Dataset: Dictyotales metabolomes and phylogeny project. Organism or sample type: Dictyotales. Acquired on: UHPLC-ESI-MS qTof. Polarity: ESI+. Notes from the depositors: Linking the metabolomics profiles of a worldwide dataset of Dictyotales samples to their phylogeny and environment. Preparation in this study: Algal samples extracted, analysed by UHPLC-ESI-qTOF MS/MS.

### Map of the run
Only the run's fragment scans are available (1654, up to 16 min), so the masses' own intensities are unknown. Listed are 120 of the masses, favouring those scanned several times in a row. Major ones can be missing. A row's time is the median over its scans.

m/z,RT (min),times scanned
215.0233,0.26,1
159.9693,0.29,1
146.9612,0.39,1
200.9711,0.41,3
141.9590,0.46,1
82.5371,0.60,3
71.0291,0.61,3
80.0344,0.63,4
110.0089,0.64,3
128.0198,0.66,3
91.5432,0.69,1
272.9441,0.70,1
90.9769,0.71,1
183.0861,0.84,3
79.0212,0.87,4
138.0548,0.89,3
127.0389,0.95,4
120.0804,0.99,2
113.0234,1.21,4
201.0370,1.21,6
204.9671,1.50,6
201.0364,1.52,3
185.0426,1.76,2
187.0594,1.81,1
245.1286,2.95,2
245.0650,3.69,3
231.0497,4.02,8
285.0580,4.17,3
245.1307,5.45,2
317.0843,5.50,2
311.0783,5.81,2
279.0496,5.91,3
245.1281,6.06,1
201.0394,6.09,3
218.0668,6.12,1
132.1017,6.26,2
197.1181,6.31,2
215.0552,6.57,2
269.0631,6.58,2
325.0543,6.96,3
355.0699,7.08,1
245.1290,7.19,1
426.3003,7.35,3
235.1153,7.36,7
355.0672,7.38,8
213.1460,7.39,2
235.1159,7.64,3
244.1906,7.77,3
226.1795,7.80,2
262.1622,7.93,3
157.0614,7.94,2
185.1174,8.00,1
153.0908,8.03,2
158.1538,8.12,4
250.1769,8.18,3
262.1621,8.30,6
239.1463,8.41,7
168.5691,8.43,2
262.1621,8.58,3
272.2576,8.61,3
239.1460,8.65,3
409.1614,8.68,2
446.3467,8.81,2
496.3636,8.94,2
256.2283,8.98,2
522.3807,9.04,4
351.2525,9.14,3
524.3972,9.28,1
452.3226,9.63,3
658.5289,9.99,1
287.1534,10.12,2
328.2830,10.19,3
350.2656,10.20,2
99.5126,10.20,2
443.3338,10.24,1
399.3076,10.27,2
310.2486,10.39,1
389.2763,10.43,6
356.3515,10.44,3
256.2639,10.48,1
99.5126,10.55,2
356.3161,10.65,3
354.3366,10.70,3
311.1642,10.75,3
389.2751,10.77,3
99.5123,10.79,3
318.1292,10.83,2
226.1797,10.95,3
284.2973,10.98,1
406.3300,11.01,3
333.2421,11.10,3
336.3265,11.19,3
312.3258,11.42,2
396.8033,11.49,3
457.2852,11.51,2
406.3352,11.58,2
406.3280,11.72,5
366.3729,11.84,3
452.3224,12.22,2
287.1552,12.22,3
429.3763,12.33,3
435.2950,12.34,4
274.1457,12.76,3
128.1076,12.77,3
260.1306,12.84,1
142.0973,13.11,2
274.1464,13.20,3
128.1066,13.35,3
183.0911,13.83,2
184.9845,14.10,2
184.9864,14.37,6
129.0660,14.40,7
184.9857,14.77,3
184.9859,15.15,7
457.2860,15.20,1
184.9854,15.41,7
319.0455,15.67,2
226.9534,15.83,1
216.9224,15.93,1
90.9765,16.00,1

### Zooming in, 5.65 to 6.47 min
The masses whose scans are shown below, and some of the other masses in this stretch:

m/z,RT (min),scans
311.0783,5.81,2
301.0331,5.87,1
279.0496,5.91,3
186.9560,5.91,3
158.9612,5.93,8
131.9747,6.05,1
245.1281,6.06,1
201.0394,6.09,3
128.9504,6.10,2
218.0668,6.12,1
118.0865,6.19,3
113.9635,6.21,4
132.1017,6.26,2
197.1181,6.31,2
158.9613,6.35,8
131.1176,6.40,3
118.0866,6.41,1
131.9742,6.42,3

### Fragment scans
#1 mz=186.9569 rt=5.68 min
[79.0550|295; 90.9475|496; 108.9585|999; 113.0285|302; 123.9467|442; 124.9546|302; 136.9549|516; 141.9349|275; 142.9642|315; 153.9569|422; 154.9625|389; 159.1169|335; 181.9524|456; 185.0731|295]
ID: Likely inorganic or metal-containing ion.

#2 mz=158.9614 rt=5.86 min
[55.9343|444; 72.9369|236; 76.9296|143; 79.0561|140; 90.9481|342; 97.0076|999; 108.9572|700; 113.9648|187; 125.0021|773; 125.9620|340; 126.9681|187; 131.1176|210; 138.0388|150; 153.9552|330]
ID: Likely salt cluster ion.

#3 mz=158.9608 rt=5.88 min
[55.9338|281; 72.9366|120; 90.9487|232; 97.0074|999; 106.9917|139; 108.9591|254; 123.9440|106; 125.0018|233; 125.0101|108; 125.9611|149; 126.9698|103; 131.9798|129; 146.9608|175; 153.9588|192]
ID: Likely inorganic or metal-containing ion.

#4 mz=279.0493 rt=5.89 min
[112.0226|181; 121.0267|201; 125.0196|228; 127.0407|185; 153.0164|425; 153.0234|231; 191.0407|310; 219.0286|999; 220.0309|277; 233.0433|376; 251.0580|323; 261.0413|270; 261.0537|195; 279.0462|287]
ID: The ion is C13H11O7+. Much of the strong signal is not assigned to this ion.

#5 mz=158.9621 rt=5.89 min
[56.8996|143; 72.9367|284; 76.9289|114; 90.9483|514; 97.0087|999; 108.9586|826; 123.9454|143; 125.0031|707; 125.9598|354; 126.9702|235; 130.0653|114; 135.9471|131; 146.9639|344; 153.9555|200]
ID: Likely salt cluster ion.

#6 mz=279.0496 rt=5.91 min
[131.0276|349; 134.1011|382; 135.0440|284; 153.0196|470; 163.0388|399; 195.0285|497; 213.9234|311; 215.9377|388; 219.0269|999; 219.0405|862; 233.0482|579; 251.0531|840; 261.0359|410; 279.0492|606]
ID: Best ion formula, uncertain: C13H11O7+.

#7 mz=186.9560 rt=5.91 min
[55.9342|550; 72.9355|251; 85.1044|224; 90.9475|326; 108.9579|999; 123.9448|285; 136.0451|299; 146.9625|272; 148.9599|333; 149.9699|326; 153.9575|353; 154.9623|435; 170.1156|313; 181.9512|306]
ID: Likely inorganic or metal-containing ion.

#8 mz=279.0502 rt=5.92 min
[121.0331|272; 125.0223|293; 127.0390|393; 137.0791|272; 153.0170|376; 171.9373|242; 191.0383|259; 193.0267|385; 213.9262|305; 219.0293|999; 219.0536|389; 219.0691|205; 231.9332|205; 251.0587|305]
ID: Best ion formula, uncertain: C13H11O7+. Much of the strong signal is not assigned to this ion.

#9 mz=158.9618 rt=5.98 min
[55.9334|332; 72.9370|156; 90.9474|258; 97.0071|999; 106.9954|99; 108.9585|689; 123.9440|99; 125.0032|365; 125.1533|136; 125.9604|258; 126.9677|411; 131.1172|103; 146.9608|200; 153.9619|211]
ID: Likely salt cluster ion.

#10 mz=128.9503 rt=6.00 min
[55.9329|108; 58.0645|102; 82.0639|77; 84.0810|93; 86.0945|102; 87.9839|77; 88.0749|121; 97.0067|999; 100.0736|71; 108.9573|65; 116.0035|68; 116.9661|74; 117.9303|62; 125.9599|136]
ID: No confident formula. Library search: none.

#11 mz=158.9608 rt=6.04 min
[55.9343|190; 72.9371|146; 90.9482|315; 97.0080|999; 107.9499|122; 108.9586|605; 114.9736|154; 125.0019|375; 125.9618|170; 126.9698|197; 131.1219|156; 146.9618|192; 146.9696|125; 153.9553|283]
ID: Likely inorganic or metal-containing ion.

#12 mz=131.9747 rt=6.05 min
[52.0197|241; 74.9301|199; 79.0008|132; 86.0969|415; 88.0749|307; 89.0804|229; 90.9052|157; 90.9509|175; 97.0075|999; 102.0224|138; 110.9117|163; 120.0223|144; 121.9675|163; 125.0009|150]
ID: No confident formula. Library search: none.

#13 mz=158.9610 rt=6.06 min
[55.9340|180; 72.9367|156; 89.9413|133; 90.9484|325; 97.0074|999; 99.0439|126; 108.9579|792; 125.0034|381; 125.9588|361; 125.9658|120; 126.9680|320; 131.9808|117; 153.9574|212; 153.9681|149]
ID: Likely inorganic or metal-containing ion.

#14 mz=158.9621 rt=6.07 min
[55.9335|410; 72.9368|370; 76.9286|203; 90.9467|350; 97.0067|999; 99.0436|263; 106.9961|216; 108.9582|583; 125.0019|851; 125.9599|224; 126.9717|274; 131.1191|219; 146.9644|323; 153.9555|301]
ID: Likely salt cluster ion.

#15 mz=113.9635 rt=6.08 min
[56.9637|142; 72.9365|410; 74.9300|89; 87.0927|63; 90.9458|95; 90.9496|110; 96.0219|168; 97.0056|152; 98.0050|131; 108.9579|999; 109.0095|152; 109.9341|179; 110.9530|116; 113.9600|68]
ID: Likely inorganic or metal-containing ion.

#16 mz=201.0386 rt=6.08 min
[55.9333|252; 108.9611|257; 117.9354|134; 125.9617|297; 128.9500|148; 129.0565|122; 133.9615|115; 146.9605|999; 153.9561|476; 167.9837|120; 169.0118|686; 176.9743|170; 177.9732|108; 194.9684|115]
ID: Likely inorganic or metal-containing ion.

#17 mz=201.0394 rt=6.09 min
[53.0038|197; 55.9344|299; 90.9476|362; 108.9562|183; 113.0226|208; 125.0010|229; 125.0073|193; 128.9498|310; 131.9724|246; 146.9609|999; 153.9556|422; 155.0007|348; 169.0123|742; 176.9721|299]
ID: Best ion formula, uncertain: C8H9O6+. The call may need more than this one scan. Much of the strong signal is not assigned to this ion.

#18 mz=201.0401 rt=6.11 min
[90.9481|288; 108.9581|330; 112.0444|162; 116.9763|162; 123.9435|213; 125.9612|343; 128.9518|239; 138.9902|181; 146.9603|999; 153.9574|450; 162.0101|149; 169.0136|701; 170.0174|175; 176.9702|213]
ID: Best ion formula, uncertain: C8H9O6+. The call may need more than this one scan. Much of the strong signal is not assigned to this ion.

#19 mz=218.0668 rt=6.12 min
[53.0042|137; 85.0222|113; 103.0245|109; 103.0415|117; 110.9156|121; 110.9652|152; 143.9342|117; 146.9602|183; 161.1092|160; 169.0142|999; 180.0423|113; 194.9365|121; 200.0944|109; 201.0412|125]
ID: Precursor loses NH3 to 201.0412. No confident formula. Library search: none.

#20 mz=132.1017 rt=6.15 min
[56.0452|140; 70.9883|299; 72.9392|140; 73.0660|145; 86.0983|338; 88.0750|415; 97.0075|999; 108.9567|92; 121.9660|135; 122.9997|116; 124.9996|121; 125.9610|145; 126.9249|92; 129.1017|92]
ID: C6H14NO2+; most likely C6H13NO2 as [M+H]+. No structure assigned. Much of the strong signal is not assigned to this ion.

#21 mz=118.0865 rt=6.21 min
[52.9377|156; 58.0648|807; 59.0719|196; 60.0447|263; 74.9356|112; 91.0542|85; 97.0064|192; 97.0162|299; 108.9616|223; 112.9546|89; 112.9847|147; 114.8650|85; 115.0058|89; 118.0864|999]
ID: Best ion formula, uncertain: C5H12NO2+.

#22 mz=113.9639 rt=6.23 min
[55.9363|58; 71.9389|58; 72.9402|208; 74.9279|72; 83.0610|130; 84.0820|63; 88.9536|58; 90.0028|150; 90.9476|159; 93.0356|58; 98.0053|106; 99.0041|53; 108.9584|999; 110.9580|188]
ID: Likely inorganic or metal-containing ion.

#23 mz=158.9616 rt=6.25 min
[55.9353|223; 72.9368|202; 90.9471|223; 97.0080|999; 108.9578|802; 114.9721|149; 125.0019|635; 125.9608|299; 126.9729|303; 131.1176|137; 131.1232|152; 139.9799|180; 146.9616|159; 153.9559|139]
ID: Likely salt cluster ion.

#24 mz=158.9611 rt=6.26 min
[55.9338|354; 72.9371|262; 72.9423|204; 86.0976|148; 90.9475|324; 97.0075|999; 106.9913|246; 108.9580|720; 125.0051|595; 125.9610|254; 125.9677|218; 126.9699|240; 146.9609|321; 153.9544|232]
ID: Likely inorganic or metal-containing ion.

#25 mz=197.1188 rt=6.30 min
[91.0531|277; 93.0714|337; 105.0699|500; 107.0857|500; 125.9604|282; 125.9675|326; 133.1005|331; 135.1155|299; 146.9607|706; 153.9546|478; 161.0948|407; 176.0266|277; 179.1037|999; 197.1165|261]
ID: Small ions: 107.0857 C8H11+, 105.0699 C8H9+. No confident formula. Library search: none.

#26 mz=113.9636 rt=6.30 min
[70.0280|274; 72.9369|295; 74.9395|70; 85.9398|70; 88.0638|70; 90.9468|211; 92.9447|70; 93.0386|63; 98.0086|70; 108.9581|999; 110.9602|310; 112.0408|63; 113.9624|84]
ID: Likely inorganic or metal-containing ion.

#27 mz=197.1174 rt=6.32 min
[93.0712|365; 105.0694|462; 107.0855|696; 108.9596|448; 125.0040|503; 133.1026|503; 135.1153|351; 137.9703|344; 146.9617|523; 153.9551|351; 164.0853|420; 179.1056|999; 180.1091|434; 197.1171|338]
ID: Tentatively Loliolide, CC1(C)CC(O)CC2(C)OC(=O)C=C12 (C11H16O3, [M+H]+). Much of the strong signal is not assigned to this ion.

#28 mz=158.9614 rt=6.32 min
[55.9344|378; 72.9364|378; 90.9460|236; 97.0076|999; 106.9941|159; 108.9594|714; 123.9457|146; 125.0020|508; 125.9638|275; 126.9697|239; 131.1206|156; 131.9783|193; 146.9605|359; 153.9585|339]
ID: Likely salt cluster ion.

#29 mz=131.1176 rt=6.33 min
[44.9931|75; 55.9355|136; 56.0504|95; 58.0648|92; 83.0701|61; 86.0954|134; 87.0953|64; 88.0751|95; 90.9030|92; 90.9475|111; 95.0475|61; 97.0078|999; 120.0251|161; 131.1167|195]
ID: Best ion formula, uncertain: C6H15N2O+. Much of the strong signal is not assigned to this ion.

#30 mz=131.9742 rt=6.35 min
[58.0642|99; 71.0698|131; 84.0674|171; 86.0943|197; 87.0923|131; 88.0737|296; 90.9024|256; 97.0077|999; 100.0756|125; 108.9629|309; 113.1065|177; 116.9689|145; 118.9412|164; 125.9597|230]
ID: No confident formula. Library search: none.

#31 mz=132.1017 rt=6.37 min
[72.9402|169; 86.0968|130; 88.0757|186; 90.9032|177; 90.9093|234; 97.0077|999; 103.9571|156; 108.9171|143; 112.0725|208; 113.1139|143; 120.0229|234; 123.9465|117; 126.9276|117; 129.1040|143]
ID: The ion is C6H14NO2+. Much of the strong signal is not assigned to this ion.

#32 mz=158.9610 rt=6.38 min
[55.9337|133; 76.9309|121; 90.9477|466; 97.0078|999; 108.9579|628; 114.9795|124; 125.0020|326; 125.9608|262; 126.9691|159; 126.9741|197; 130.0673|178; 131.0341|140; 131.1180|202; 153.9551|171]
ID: Likely inorganic or metal-containing ion.

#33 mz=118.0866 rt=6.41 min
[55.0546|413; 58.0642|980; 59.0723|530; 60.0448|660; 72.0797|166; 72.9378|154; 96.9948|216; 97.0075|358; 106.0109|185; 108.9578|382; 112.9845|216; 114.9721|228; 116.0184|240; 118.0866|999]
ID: Best ion formula, uncertain: C5H12NO2+.

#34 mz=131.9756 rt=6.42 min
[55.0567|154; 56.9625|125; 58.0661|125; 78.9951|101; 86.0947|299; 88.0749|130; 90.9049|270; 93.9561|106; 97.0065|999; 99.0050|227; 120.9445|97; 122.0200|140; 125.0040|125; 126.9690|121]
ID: Best ion formula, uncertain: C3ClFN3+. Much of the strong signal is not assigned to this ion.

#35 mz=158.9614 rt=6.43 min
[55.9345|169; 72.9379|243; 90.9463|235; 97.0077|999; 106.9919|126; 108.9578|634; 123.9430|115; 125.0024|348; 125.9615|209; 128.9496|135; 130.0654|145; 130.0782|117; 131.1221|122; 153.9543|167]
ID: Likely salt cluster ion.

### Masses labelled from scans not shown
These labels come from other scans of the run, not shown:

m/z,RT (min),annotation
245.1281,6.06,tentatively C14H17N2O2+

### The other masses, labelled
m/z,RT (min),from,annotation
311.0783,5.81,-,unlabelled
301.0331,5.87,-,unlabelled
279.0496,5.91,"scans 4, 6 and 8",probably C13H11O7+ (the spectrum may be mixed)
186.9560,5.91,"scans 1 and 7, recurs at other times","probably an inorganic or metal-containing ion (perhaps background, or a peak's tail)"
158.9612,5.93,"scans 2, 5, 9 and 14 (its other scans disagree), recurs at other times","probably a salt cluster ion (perhaps background, or a peak's tail)"
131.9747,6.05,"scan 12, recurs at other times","unlabelled (perhaps background, or a peak's tail)"
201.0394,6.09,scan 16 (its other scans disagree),probably an inorganic or metal-containing ion
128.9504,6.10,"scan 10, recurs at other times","unlabelled (perhaps background, or a peak's tail)"
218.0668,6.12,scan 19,unlabelled
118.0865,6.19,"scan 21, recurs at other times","tentatively C5H12NO2+ (perhaps background, or a peak's tail)"
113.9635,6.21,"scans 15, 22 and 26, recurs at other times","probably an inorganic or metal-containing ion (perhaps background, or a peak's tail)"
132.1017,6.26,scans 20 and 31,probably C6H13NO2 [M+H]+ (the spectrum may be mixed)
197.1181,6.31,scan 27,"tentatively Loliolide, C11H16O3 [M+H]+ (the spectrum may be mixed)"
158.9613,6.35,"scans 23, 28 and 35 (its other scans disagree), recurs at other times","probably a salt cluster ion (perhaps background, or a peak's tail)"
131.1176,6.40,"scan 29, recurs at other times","tentatively C6H15N2O+ (the spectrum may be mixed) (perhaps background, or a peak's tail)"
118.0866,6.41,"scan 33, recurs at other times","tentatively C5H12NO2+ (perhaps background, or a peak's tail)"
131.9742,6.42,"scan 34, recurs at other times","tentatively C3ClFN3+ (the spectrum may be mixed) (perhaps background, or a peak's tail)"